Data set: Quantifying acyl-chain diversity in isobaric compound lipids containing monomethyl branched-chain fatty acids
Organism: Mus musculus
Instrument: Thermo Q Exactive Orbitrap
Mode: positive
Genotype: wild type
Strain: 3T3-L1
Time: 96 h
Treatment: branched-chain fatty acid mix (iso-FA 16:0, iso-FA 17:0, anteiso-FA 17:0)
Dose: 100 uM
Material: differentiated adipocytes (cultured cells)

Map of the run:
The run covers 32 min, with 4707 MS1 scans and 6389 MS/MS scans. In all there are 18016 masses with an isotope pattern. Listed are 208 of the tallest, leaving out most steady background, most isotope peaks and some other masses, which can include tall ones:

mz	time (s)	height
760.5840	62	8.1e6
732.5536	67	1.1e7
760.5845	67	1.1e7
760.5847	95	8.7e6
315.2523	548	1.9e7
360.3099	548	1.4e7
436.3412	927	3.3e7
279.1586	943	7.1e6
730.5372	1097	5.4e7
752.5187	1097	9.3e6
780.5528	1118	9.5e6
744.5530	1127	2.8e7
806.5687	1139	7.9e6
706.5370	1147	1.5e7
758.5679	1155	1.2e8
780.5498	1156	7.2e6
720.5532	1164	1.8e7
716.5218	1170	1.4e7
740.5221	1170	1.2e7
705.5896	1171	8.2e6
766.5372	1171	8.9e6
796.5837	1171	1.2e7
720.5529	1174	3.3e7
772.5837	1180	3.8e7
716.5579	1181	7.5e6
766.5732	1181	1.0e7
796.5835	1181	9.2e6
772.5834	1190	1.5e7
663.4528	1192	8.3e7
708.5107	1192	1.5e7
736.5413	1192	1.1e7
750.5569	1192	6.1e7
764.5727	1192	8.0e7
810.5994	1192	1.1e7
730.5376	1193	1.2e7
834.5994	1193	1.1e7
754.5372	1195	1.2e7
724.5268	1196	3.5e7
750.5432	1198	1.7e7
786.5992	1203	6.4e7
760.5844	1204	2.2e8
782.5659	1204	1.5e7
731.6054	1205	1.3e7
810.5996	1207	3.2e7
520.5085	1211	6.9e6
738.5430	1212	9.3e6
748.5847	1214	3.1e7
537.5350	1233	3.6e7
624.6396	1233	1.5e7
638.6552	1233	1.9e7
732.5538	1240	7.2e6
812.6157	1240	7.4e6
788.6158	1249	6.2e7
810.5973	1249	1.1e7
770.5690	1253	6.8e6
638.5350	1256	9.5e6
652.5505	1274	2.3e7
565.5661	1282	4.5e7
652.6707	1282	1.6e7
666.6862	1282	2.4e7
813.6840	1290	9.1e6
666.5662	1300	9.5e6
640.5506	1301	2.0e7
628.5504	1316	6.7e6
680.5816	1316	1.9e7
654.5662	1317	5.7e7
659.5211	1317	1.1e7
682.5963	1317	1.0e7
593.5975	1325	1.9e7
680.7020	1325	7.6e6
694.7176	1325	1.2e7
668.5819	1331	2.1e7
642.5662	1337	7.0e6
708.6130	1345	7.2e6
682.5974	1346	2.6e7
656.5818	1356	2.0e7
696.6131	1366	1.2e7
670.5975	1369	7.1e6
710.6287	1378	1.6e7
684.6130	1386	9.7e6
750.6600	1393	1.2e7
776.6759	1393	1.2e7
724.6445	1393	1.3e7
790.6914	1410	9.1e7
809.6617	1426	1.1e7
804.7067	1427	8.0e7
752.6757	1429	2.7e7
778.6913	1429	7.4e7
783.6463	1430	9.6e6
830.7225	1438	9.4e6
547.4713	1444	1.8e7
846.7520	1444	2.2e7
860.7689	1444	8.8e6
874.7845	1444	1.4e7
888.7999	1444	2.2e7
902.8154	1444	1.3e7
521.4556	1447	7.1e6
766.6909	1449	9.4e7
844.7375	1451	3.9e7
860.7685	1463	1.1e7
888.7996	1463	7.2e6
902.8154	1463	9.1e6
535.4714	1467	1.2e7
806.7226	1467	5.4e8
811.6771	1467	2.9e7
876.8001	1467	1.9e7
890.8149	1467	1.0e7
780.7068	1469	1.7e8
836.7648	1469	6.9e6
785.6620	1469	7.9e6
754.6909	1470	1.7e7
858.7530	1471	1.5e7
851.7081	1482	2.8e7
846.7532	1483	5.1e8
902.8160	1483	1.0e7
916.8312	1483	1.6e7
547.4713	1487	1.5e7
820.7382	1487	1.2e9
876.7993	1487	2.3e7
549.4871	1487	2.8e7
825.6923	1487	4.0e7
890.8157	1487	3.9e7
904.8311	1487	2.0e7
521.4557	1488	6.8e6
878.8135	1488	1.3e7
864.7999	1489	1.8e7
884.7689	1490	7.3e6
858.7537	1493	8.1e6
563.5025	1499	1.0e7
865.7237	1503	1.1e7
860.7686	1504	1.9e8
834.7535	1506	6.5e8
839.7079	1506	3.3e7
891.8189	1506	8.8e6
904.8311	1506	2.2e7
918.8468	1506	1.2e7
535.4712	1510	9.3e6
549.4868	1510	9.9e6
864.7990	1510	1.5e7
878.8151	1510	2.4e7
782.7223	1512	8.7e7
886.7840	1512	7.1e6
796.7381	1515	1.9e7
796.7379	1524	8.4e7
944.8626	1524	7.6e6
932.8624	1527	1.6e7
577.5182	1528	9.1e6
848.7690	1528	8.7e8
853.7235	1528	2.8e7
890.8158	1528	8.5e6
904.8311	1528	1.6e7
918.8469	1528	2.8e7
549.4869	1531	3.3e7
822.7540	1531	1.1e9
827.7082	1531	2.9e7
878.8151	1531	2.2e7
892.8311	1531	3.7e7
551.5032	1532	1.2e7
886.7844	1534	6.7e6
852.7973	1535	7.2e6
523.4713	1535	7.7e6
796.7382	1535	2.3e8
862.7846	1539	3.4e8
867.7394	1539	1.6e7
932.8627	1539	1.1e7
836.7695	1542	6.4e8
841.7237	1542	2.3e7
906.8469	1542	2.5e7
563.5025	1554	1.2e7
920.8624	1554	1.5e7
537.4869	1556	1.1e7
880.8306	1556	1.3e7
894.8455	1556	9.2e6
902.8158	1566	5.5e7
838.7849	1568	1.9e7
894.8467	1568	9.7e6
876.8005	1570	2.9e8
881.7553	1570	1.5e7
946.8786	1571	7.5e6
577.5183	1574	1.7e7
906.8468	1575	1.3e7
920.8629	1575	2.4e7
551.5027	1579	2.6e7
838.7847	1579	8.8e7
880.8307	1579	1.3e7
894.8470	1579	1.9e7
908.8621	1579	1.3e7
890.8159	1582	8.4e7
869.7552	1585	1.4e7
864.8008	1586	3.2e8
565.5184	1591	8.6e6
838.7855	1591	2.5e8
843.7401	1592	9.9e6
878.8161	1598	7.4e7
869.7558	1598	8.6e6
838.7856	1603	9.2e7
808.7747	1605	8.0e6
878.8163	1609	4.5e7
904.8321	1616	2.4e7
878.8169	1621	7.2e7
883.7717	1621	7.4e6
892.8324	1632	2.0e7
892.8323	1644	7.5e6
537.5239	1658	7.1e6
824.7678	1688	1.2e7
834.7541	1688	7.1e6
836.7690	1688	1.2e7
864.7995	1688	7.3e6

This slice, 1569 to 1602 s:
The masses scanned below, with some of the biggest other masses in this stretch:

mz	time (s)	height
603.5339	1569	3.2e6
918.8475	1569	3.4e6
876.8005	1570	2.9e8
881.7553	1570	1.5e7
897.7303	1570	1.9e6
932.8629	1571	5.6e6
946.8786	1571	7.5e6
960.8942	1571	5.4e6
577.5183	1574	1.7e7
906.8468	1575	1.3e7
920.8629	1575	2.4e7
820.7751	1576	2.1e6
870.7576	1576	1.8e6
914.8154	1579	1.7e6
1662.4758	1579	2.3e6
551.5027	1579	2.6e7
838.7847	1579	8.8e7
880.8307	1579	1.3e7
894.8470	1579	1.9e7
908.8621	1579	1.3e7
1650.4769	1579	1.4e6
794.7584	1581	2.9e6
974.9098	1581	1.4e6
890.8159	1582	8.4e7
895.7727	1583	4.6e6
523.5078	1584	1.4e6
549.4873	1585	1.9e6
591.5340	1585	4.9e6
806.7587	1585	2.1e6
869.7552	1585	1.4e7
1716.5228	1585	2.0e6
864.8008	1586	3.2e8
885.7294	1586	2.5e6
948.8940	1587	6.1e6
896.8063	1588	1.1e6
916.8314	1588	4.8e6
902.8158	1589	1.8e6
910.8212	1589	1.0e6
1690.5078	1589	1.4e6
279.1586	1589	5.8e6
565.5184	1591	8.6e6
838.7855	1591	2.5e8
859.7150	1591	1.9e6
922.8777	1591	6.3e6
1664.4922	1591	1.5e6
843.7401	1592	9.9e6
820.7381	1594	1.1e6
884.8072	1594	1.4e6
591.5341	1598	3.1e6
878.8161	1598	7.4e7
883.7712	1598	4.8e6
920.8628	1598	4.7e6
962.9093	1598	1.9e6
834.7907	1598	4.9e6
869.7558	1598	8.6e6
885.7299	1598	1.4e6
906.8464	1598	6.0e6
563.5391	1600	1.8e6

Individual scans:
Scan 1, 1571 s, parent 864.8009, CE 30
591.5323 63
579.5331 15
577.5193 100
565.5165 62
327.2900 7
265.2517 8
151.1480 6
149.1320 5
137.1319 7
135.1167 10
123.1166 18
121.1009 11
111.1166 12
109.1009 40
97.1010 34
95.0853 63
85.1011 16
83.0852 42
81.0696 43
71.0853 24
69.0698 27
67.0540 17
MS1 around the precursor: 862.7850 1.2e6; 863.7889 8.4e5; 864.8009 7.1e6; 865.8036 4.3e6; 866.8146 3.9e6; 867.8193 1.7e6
triacylglycerol; TG 51:1; C54H102O6; [M+NH4]+.
Peaks:
  m/z 591.5323 C38H71O4+
  m/z 579.5331 C37H71O4+
  m/z 577.5193 C37H69O4+
  m/z 565.5165 C36H69O4+
  m/z 265.2517 C18H33O+
  m/z 151.1480 C11H19+
  m/z 149.1320 C11H17+
  m/z 137.1319 C10H17+
  m/z 135.1167 C10H15+
  m/z 123.1166 C9H15+
  m/z 121.1009 C9H13+
  m/z 111.1166 C8H15+
  m/z 109.1009 C8H13+
  m/z 97.1010 C7H13+
  m/z 95.0853 C7H11+
  m/z 85.1011 C6H13+
  m/z 83.0852 C6H11+
  m/z 81.0696 C6H9+
  m/z 71.0853 C5H11+
  m/z 69.0698 C5H9+
  m/z 67.0540 C5H7+

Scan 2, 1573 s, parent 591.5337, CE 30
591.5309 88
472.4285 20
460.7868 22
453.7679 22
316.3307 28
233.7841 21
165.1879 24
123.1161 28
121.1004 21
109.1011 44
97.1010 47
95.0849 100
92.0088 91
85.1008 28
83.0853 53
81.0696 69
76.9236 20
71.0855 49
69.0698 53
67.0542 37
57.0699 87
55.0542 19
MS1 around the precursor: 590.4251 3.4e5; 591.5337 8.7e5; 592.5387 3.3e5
Appears at about the same time as scan 1, whose fragments include this mass, so it may be a piece formed before the scan. Without that clue: Likely formula C38H72O5 ([M+H-H2O]+, ion C38H71O4+). (p = 0.91). Likely class: Glycerolipids.
Peaks:
  m/z 591.5309 C38H71O4+ precursor
  m/z 123.1161 C9H15+
  m/z 121.1004 C9H13+
  m/z 109.1011 C8H13+
  m/z 97.1010 C7H13+
  m/z 95.0849 C7H11+
  m/z 85.1008 C6H13+
  m/z 83.0853 C6H11+
  m/z 81.0696 C6H9+
  m/z 71.0855 C5H11+
  m/z 69.0698 C5H9+
  m/z 67.0542 C5H7+
  m/z 57.0699 C4H9+
  m/z 55.0542 C4H7+

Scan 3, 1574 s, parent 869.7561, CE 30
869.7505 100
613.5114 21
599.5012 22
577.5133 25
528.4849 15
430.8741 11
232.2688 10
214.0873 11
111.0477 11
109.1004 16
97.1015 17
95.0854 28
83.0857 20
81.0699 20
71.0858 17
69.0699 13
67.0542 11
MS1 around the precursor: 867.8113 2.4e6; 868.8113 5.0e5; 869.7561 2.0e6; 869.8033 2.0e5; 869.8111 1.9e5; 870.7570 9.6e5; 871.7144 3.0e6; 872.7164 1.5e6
Elutes with scan 1, and the two masses fit one molecule, C54H102O6, as [M+NH4]+ there and [M+Na]+ here. So this ion is probably C54H102NaO6+.
Peaks:
  m/z 869.7505 C54H102NaO6+ precursor
  m/z 599.5012 C37H68NaO4+
  m/z 109.1004 C8H13+
  m/z 97.1015 C7H13+
  m/z 95.0854 C7H11+
  m/z 83.0857 C6H11+
  m/z 81.0699 C6H9+
  m/z 71.0858 C5H11+
  m/z 69.0699 C5H9+
  m/z 67.0542 C5H7+

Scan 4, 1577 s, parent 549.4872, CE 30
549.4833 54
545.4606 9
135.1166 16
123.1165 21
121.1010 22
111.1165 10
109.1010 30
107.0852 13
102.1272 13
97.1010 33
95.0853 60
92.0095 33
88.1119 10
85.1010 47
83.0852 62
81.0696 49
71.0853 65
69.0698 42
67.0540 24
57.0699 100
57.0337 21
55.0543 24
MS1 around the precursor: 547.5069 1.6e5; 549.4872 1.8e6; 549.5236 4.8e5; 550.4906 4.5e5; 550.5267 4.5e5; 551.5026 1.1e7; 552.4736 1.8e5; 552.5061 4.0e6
Likely formula C35H66O5 ([M+H-H2O]+, ion C35H65O4+). (p = 0.94). Likely class: Glycerolipids.
Peaks:
  m/z 549.4833 C35H65O4+ precursor
  m/z 135.1166 C10H15+
  m/z 123.1165 C9H15+
  m/z 121.1010 C9H13+
  m/z 111.1165 C8H15+
  m/z 109.1010 C8H13+
  m/z 107.0852 C8H11+
  m/z 97.1010 C7H13+
  m/z 95.0853 C7H11+
  m/z 85.1010 C6H13+
  m/z 83.0852 C6H11+
  m/z 81.0696 C6H9+
  m/z 71.0853 C5H11+
  m/z 69.0698 C5H9+
  m/z 67.0540 C5H7+
  m/z 57.0699 C4H9+
  m/z 57.0337 C3H5O+
  m/z 55.0543 C4H7+

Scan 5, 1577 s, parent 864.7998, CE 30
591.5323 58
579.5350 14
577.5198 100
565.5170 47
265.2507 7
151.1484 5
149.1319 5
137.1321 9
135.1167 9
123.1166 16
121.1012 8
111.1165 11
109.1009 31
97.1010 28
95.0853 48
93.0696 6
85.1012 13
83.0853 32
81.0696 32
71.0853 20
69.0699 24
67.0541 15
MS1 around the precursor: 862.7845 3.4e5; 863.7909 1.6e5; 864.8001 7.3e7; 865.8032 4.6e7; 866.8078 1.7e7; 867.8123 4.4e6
triacylglycerol; TG 51:1; C54H102O6; [M+NH4]+.
Peaks:
  m/z 591.5323 C38H71O4+
  m/z 579.5350 C37H71O4+
  m/z 565.5170 C36H69O4+
  m/z 151.1484 C11H19+
  m/z 149.1319 C11H17+
  m/z 137.1321 C10H17+
  m/z 135.1167 C10H15+
  m/z 123.1166 C9H15+
  m/z 121.1012 C9H13+
  m/z 111.1165 C8H15+
  m/z 109.1009 C8H13+
  m/z 97.1010 C7H13+
  m/z 95.0853 C7H11+
  m/z 93.0696 C7H9+
  m/z 85.1012 C6H13+
  m/z 83.0853 C6H11+
  m/z 81.0696 C6H9+
  m/z 71.0853 C5H11+
  m/z 69.0699 C5H9+
  m/z 67.0541 C5H7+

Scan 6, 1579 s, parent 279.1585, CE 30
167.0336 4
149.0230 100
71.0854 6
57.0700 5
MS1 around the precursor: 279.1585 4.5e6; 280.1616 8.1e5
Ion formula C16H23O4+; adduct and structure open. (p = 1.00). Likely class: Benzene and substituted derivatives.
Peaks:
  m/z 149.0230 C8H5O3+
  m/z 71.0854 C5H11+
  m/z 57.0700 C4H9+

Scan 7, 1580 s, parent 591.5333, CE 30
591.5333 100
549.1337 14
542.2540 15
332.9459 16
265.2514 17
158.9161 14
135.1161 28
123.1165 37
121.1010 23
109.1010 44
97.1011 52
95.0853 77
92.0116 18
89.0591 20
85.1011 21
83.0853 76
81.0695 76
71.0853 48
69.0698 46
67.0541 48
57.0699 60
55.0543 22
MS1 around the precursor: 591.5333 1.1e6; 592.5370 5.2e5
Elutes with scan 1, whose fragments include this mass, so it may be a piece formed before the scan. From this scan alone: Ion formula C38H71O4+; adduct and structure open. (p = 1.00). Likely class: Glycerolipids.
Peaks:
  m/z 591.5333 C38H71O4+ precursor
  m/z 265.2514 C18H33O+
  m/z 135.1161 C10H15+
  m/z 123.1165 C9H15+
  m/z 121.1010 C9H13+
  m/z 109.1010 C8H13+
  m/z 97.1011 C7H13+
  m/z 95.0853 C7H11+
  m/z 85.1011 C6H13+
  m/z 83.0853 C6H11+
  m/z 81.0695 C6H9+
  m/z 71.0853 C5H11+
  m/z 69.0698 C5H9+
  m/z 67.0541 C5H7+
  m/z 57.0699 C4H9+
  m/z 55.0543 C4H7+

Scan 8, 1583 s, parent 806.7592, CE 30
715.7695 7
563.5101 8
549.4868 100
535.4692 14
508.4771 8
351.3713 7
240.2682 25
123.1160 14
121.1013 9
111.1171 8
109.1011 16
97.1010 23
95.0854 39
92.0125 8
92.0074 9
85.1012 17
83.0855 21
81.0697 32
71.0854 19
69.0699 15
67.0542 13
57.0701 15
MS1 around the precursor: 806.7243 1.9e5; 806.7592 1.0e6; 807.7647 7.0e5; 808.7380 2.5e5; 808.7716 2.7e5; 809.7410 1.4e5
Ion formula C51H100NO5+; adduct and structure open. (p = 0.99). Likely class: Glycerolipids.
Peaks:
  m/z 715.7695 C50H99O+ loss of CHNO4
  m/z 549.4868 C35H65O4+
  m/z 535.4692 C34H63O4+
  m/z 240.2682 C16H34N+
  m/z 123.1160 C9H15+
  m/z 121.1013 C9H13+
  m/z 111.1171 C8H15+
  m/z 109.1011 C8H13+
  m/z 97.1010 C7H13+
  m/z 95.0854 C7H11+
  m/z 85.1012 C6H13+
  m/z 83.0855 C6H11+
  m/z 81.0697 C6H9+
  m/z 71.0854 C5H11+
  m/z 69.0699 C5H9+
  m/z 67.0542 C5H7+
  m/z 57.0701 C4H9+

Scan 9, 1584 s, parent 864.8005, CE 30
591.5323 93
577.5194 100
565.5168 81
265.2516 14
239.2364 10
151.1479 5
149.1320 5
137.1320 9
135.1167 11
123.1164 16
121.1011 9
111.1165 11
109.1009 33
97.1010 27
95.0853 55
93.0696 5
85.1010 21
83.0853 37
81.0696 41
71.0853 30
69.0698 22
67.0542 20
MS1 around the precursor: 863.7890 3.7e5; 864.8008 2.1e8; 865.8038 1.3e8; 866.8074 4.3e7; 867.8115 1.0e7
triacylglycerol; TG 51:1; C54H102O6; [M+NH4]+. Only the total of carbons and double bonds is known.
Peaks:
  m/z 591.5323 C38H71O4+
  m/z 577.5194 C37H69O4+
  m/z 565.5168 C36H69O4+
  m/z 265.2516 C18H33O+
  m/z 239.2364 C16H31O+
  m/z 151.1479 C11H19+
  m/z 149.1320 C11H17+
  m/z 137.1320 C10H17+
  m/z 135.1167 C10H15+
  m/z 123.1164 C9H15+
  m/z 121.1011 C9H13+
  m/z 111.1165 C8H15+
  m/z 109.1009 C8H13+
  m/z 97.1010 C7H13+
  m/z 95.0853 C7H11+
  m/z 93.0696 C7H9+
  m/z 85.1010 C6H13+
  m/z 83.0853 C6H11+
  m/z 81.0696 C6H9+
  m/z 71.0853 C5H11+
  m/z 69.0698 C5H9+
  m/z 67.0542 C5H7+

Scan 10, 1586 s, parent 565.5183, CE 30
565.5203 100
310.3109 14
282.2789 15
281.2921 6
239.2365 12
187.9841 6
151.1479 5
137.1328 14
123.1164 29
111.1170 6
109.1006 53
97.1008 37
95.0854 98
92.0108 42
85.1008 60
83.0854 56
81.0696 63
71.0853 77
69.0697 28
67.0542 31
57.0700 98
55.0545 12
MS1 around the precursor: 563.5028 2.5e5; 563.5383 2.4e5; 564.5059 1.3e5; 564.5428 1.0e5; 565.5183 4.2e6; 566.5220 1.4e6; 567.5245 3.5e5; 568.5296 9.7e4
Ion formula C36H69O4+; adduct and structure open. (p = 0.93). Likely class: Glycerolipids.
Peaks:
  m/z 565.5203 C36H69O4+ precursor
  m/z 239.2365 C16H31O+
  m/z 151.1479 C11H19+
  m/z 137.1328 C10H17+
  m/z 123.1164 C9H15+
  m/z 111.1170 C8H15+
  m/z 109.1006 C8H13+
  m/z 97.1008 C7H13+
  m/z 95.0854 C7H11+
  m/z 85.1008 C6H13+
  m/z 83.0854 C6H11+
  m/z 81.0696 C6H9+
  m/z 71.0853 C5H11+
  m/z 69.0697 C5H9+
  m/z 67.0542 C5H7+
  m/z 57.0700 C4H9+
  m/z 55.0545 C4H7+

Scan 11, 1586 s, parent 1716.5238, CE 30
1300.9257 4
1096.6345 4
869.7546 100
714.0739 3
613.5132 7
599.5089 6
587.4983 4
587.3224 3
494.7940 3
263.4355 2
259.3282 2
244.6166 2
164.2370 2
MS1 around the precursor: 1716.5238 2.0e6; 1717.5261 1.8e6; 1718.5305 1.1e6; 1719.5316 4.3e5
This mass peaks at the same time as that of scan 1, and together they fit one molecule, C54H102O6, as [M+NH4]+ there and [2M+Na]+ here. So this ion is probably C108H204NaO12+.

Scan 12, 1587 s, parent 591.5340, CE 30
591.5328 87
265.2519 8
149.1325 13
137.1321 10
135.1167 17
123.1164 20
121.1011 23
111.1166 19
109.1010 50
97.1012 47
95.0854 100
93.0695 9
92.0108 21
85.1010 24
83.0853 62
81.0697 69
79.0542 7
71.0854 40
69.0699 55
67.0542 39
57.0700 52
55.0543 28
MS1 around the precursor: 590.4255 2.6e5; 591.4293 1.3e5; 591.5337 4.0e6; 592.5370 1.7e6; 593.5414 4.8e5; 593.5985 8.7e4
This mass peaks at the same time as that of scan 1, whose fragments include this mass, so it may be a piece formed before the scan. Going by this scan only: Ion formula C38H71O4+; adduct and structure open. (p = 1.00). Likely class: Glycerolipids.
Peaks:
  m/z 591.5328 C38H71O4+ precursor
  m/z 265.2519 C18H33O+
  m/z 149.1325 C11H17+
  m/z 137.1321 C10H17+
  m/z 135.1167 C10H15+
  m/z 123.1164 C9H15+
  m/z 121.1011 C9H13+
  m/z 111.1166 C8H15+
  m/z 109.1010 C8H13+
  m/z 97.1012 C7H13+
  m/z 95.0854 C7H11+
  m/z 93.0695 C7H9+
  m/z 85.1010 C6H13+
  m/z 83.0853 C6H11+
  m/z 81.0697 C6H9+
  m/z 79.0542 C6H7+
  m/z 71.0854 C5H11+
  m/z 69.0699 C5H9+
  m/z 67.0542 C5H7+
  m/z 57.0700 C4H9+
  m/z 55.0543 C4H7+

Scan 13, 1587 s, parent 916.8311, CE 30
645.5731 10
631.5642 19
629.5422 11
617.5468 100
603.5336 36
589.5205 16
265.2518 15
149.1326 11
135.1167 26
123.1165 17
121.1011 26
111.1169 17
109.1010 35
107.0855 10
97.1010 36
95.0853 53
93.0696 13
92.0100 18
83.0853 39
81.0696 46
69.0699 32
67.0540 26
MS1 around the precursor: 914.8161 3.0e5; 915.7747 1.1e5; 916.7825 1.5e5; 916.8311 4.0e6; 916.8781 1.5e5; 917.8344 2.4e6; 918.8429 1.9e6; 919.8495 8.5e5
Ion formula C58H110NO6+; adduct and structure open. (p = 1.00). Likely class: Glycerolipids.
Peaks:
  m/z 631.5642 C41H75O4+
  m/z 603.5336 C39H71O4+
  m/z 265.2518 C18H33O+
  m/z 149.1326 C11H17+
  m/z 135.1167 C10H15+
  m/z 123.1165 C9H15+
  m/z 121.1011 C9H13+
  m/z 111.1169 C8H15+
  m/z 109.1010 C8H13+
  m/z 107.0855 C8H11+
  m/z 97.1010 C7H13+
  m/z 95.0853 C7H11+
  m/z 93.0696 C7H9+
  m/z 83.0853 C6H11+
  m/z 81.0696 C6H9+
  m/z 69.0699 C5H9+
  m/z 67.0540 C5H7+

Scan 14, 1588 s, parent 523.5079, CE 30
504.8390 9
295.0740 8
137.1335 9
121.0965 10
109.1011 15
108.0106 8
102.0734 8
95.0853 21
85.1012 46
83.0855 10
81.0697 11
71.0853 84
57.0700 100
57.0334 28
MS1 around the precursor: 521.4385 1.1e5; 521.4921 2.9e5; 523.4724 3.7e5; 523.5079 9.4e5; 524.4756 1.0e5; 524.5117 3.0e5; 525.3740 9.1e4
Best ion formula, uncertain: C34H67O3+. (p = 0.62).
Peaks:
  m/z 109.1011 C8H13+
  m/z 95.0853 C7H11+
  m/z 85.1012 C6H13+
  m/z 83.0855 C6H11+
  m/z 81.0697 C6H9+
  m/z 71.0853 C5H11+
  m/z 57.0700 C4H9+
  m/z 57.0334 C3H5O+

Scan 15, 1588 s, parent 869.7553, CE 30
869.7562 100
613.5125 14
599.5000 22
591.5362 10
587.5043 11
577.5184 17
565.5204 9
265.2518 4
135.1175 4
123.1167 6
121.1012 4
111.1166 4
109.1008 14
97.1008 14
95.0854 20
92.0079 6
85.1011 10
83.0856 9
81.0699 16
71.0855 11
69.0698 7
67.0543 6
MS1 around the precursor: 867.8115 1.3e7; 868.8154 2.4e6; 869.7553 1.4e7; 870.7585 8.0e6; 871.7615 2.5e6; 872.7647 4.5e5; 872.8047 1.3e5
This mass peaks at the same time as that of scan 1, and the two masses fit one molecule, C54H102O6, as [M+NH4]+ there and [M+Na]+ here. That would make the ion C54H102NaO6+.
Peaks:
  m/z 869.7562 C54H102NaO6+ precursor
  m/z 599.5000 C37H68NaO4+
  m/z 577.5184 C37H69O4+
  m/z 265.2518 C18H33O+
  m/z 123.1167 C9H15+
  m/z 121.1012 C9H13+
  m/z 111.1166 C8H15+
  m/z 109.1008 C8H13+
  m/z 97.1008 C7H13+
  m/z 95.0854 C7H11+
  m/z 85.1011 C6H13+
  m/z 83.0856 C6H11+
  m/z 81.0699 C6H9+
  m/z 71.0855 C5H11+
  m/z 69.0698 C5H9+
  m/z 67.0543 C5H7+

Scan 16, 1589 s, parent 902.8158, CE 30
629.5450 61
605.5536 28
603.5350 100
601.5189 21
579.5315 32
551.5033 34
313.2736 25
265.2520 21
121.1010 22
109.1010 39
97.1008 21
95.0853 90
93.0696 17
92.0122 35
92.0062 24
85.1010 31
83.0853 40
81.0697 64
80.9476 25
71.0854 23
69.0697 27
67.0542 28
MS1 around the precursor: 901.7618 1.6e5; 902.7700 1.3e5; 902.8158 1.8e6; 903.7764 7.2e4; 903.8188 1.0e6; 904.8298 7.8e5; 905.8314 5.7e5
Ion formula C57H108NO6+; adduct and structure open. (p = 1.00). Likely class: Glycerolipids.
Peaks:
  m/z 603.5350 C39H71O4+
  m/z 601.5189 C39H69O4+
  m/z 551.5033 C35H67O4+
  m/z 313.2736 C19H37O3+
  m/z 265.2520 C18H33O+
  m/z 121.1010 C9H13+
  m/z 109.1010 C8H13+
  m/z 97.1008 C7H13+
  m/z 95.0853 C7H11+
  m/z 93.0696 C7H9+
  m/z 85.1010 C6H13+
  m/z 83.0853 C6H11+
  m/z 81.0697 C6H9+
  m/z 71.0854 C5H11+
  m/z 69.0697 C5H9+
  m/z 67.0542 C5H7+

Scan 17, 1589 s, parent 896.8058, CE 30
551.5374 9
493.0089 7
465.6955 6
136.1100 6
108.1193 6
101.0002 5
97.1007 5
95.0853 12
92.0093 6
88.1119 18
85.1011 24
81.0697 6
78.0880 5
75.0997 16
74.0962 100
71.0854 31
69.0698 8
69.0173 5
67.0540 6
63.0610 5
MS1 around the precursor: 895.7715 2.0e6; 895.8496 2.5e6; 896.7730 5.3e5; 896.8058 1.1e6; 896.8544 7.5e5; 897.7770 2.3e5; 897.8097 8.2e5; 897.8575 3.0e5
Best ion formula, uncertain: C58H106NO5+. This ion alone may not settle the call. (p = 0.61) The spectrum may be mixed.
Peaks:
  m/z 551.5374 C36H71O3+
  m/z 97.1007 C7H13+
  m/z 95.0853 C7H11+
  m/z 88.1119 C5H14N+
  m/z 85.1011 C6H13+
  m/z 81.0697 C6H9+
  m/z 74.0962 C4H12N+
  m/z 71.0854 C5H11+
  m/z 69.0698 C5H9+
  m/z 67.0540 C5H7+

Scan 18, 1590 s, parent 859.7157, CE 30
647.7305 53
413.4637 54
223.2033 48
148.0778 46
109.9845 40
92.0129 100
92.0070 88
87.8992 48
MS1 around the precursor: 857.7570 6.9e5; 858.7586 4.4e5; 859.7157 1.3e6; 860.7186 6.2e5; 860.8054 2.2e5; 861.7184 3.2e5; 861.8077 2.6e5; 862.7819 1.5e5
Ion formula C52H100KO6+; adduct and structure open. This ion alone may not settle the call. Much of the strong signal is not assigned to this ion.

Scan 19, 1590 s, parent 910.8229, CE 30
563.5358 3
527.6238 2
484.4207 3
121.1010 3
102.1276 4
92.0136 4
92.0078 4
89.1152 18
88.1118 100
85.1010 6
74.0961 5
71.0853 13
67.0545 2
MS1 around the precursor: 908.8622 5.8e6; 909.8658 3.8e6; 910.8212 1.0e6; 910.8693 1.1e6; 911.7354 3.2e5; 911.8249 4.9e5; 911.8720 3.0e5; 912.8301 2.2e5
Best ion formula, uncertain: C59H108NO5+. This ion alone may not settle the call. (p = 0.54) The spectrum may be mixed.
Peaks:
  m/z 88.1118 C5H14N+
  m/z 85.1010 C6H13+
  m/z 74.0961 C4H12N+
  m/z 71.0853 C5H11+

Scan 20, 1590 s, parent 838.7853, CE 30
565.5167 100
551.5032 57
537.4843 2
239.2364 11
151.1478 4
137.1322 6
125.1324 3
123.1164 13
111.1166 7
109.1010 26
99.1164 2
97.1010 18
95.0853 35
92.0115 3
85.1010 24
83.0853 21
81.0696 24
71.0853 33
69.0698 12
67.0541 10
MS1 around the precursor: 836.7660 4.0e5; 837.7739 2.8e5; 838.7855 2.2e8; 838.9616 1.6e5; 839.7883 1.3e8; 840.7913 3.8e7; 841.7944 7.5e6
Comes out with scan 18, and together they fit one molecule, C52H100O6, as [M+K]+ there and [M+NH4]+ here. Level 3: TG 49:0 | C52H100O6 | [M+NH4]+.
Peaks:
  m/z 565.5167 C36H69O4+
  m/z 551.5032 C35H67O4+
  m/z 239.2364 C16H31O+
  m/z 137.1322 C10H17+
  m/z 123.1164 C9H15+
  m/z 111.1166 C8H15+
  m/z 109.1010 C8H13+
  m/z 97.1010 C7H13+
  m/z 95.0853 C7H11+
  m/z 85.1010 C6H13+
  m/z 83.0853 C6H11+
  m/z 81.0696 C6H9+
  m/z 71.0853 C5H11+
  m/z 69.0698 C5H9+
  m/z 67.0541 C5H7+

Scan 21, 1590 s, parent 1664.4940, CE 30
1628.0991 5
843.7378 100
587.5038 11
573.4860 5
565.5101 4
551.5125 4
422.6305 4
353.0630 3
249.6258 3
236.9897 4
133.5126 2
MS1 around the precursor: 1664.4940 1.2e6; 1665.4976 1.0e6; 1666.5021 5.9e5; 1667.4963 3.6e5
Appears at about the same time as scan 20, and together they fit one molecule, C52H100O6, as [M+NH4]+ there and [2M+Na]+ here. That would make the ion C104H200NaO12+.

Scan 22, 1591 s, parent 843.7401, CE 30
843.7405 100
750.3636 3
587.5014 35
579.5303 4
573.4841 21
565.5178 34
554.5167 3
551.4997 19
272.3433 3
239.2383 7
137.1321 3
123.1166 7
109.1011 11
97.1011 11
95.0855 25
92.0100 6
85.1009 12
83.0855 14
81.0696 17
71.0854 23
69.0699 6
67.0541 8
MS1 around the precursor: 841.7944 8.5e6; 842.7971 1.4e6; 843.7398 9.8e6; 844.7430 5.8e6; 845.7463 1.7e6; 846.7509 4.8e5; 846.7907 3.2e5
Elutes with scan 20, and the two masses fit one molecule, C52H100O6, as [M+NH4]+ there and [M+Na]+ here. So this ion is probably C52H100NaO6+.
Peaks:
  m/z 843.7405 C52H100NaO6+ precursor
  m/z 587.5014 C36H68NaO4+
  m/z 579.5303 C35H72NaO4+
  m/z 573.4841 C35H66NaO4+
  m/z 565.5178 C36H69O4+
  m/z 551.4997 C33H68NaO4+
  m/z 137.1321 C10H17+
  m/z 123.1166 C9H15+
  m/z 109.1011 C8H13+
  m/z 97.1011 C7H13+
  m/z 95.0855 C7H11+
  m/z 85.1009 C6H13+
  m/z 83.0855 C6H11+
  m/z 81.0696 C6H9+
  m/z 71.0854 C5H11+
  m/z 69.0699 C5H9+
  m/z 67.0541 C5H7+

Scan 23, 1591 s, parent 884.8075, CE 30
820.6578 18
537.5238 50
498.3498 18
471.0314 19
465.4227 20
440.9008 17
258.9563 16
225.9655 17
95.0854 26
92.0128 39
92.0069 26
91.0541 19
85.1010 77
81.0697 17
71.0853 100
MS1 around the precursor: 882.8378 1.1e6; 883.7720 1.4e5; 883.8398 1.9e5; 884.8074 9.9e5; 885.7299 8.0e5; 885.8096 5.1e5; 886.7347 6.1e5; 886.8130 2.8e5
Best ion formula, uncertain: C57H106NO5+. A better scan would help confirm this. (p = 0.69).
Peaks:
  m/z 537.5238 C35H69O3+
  m/z 95.0854 C7H11+
  m/z 91.0541 C7H7+
  m/z 85.1010 C6H13+
  m/z 81.0697 C6H9+
  m/z 71.0853 C5H11+

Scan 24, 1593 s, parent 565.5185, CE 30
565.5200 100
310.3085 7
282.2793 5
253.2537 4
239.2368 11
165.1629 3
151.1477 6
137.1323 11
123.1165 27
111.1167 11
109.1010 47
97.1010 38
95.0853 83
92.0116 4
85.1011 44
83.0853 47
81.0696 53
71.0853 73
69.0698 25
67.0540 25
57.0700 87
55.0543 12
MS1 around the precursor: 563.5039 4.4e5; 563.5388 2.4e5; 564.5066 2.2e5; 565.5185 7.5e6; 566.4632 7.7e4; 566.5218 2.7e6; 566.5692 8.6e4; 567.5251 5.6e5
Comes out with scan 20, which has this ion among its fragments, so it may be a piece formed before the scan. Without that clue: Ion formula C36H69O4+; adduct and structure open. (p = 0.93). Likely class: Glycerolipids.
Peaks:
  m/z 565.5200 C36H69O4+ precursor
  m/z 239.2368 C16H31O+
  m/z 151.1477 C11H19+
  m/z 137.1323 C10H17+
  m/z 123.1165 C9H15+
  m/z 111.1167 C8H15+
  m/z 109.1010 C8H13+
  m/z 97.1010 C7H13+
  m/z 95.0853 C7H11+
  m/z 85.1011 C6H13+
  m/z 83.0853 C6H11+
  m/z 81.0696 C6H9+
  m/z 71.0853 C5H11+
  m/z 69.0698 C5H9+
  m/z 67.0540 C5H7+
  m/z 57.0700 C4H9+
  m/z 55.0543 C4H7+

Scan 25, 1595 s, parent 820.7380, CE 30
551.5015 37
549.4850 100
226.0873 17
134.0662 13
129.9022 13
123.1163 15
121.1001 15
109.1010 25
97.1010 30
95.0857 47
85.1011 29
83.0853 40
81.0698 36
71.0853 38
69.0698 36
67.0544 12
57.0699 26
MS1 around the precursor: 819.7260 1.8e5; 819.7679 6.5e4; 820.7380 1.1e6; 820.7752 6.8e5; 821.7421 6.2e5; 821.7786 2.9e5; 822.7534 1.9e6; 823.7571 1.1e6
Likely formula C51H94O6 ([M+NH4]+, ion C51H98NO6+). (p = 0.93). Likely class: Glycerolipids.
Peaks:
  m/z 551.5015 C35H67O4+
  m/z 549.4850 C35H65O4+
  m/z 123.1163 C9H15+
  m/z 121.1001 C9H13+
  m/z 109.1010 C8H13+
  m/z 97.1010 C7H13+
  m/z 95.0857 C7H11+
  m/z 85.1011 C6H13+
  m/z 83.0853 C6H11+
  m/z 81.0698 C6H9+
  m/z 71.0853 C5H11+
  m/z 69.0698 C5H9+
  m/z 67.0544 C5H7+
  m/z 57.0699 C4H9+

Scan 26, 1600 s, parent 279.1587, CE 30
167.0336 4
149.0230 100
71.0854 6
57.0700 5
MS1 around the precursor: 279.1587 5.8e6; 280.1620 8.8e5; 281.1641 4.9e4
Tentatively MEHP, CCCCC(CC)COC(=O)c1ccccc1C(=O)O (C16H22O4, [M+H]+). (p = 0.67). Likely class: Benzene and substituted derivatives.
Possible structures for C16H22O4 [M+H]+ (probability):
  MEHP, CCCCC(CC)COC(=O)c1ccccc1C(=O)O 0.67
  Octyl hydrogen phthalate, CCCCCCCCOC(=O)c1ccccc1C(=O)O 0.04
  not listed 0.29
Peaks:
  m/z 149.0230 C8H5O3+
  m/z 71.0854 C5H11+
  m/z 57.0700 C4H9+

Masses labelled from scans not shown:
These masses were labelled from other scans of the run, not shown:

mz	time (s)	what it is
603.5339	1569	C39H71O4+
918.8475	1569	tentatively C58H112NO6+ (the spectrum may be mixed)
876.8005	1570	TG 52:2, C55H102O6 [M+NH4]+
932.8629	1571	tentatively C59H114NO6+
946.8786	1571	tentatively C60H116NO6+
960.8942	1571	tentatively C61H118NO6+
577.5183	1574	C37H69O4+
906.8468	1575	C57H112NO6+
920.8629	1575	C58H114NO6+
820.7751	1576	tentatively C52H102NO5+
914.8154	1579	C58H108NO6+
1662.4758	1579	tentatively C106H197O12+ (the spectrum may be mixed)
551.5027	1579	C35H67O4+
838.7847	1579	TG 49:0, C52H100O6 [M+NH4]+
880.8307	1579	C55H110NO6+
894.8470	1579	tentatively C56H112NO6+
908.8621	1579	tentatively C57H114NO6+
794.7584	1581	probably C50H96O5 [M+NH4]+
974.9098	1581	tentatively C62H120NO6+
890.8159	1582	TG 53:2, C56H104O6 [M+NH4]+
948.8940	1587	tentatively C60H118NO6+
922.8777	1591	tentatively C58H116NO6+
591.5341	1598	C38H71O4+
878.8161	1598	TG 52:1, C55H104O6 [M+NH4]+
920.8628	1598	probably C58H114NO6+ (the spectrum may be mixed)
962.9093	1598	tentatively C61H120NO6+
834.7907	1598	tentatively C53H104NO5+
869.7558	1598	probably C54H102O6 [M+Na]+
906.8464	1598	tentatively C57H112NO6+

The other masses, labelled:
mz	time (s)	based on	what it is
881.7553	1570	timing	probably [M+Na]+ of the molecule that gives 876.8005 (TG 52:2)
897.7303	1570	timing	probably [M+K]+ of the molecule that gives 876.8005 (TG 52:2)
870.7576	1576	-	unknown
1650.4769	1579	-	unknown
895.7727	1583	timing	probably [M+Na]+ of the molecule that gives 890.8159 (TG 53:2)
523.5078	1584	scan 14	tentatively C34H67O3+
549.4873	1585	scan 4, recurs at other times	probably C35H66O5 [M+H-H2O]+ (perhaps background, or a peak's tail)
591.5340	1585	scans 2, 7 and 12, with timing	C38H71O4+, probably an in-source fragment of the molecule that gives 864.8008 (TG 51:1)
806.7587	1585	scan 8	C51H100NO5+
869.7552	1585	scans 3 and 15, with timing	probably [M+Na]+ of the molecule that gives 864.8008 (TG 51:1)
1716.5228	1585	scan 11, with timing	probably [2M+Na]+ of the molecule that gives 864.8008 (TG 51:1)
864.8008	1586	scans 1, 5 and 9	TG 51:1, C54H102O6 [M+NH4]+
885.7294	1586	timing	probably [M+K]+ of the molecule that gives 864.8008 (TG 51:1)
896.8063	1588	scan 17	tentatively C58H106NO5+ (the spectrum may be mixed)
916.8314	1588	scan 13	C58H110NO6+
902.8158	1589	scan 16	C57H108NO6+
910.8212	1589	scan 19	tentatively C59H108NO5+ (the spectrum may be mixed)
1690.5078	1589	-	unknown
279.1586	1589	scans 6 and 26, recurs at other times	tentatively MEHP, C16H22O4 [M+H]+, usually a lab contaminant (perhaps background, or a peak's tail)
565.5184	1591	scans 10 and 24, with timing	C36H69O4+, probably an in-source fragment of the molecule that gives 838.7855 (TG 49:0)
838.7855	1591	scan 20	TG 49:0, C52H100O6 [M+NH4]+
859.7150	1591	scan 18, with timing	probably [M+K]+ of the molecule that gives 838.7855 (TG 49:0)
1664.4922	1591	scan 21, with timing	probably [2M+Na]+ of the molecule that gives 838.7855 (TG 49:0)
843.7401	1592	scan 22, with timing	probably [M+Na]+ of the molecule that gives 838.7855 (TG 49:0)
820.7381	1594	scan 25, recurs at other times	probably C51H94O6 [M+NH4]+ (perhaps background, or a peak's tail)
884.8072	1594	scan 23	tentatively C57H106NO5+
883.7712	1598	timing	probably [M+Na]+ of the molecule that gives 878.8161 (TG 52:1)
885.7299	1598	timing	probably [M+K]+ of the molecule that gives 869.7558 (C54H102O6)
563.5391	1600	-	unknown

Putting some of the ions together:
- At 1570 s, 3 masses probably come from one molecule, TG 52:2 (C55H102O6): 876.8005 [M+NH4]+, 881.7553 [M+Na]+ and 897.7303 [M+K]+.
- At 1582 s, 2 masses probably come from one molecule, TG 53:2 (C56H104O6): 890.8159 [M+NH4]+ and 895.7727 [M+Na]+.
- At 1586 s, 5 masses probably come from one molecule, TG 51:1 (C54H102O6): 864.8008 [M+NH4]+, 869.7552 [M+Na]+, 885.7294 [M+K]+, 1716.5228 [2M+Na]+ and 591.5340 fragment.
- At 1591 s, 5 masses probably come from one molecule, TG 49:0 (C52H100O6): 838.7855 [M+NH4]+, 843.7401 [M+Na]+, 859.7150 [M+K]+, 1664.4922 [2M+Na]+ and 565.5184 fragment.
- At 1598 s, 2 masses probably come from one molecule, TG 52:1 (C55H104O6): 878.8161 [M+NH4]+ and 883.7712 [M+Na]+.
- At 1598 s, 2 masses probably come from one molecule, C54H102O6: 869.7558 [M+Na]+ and 885.7299 [M+K]+.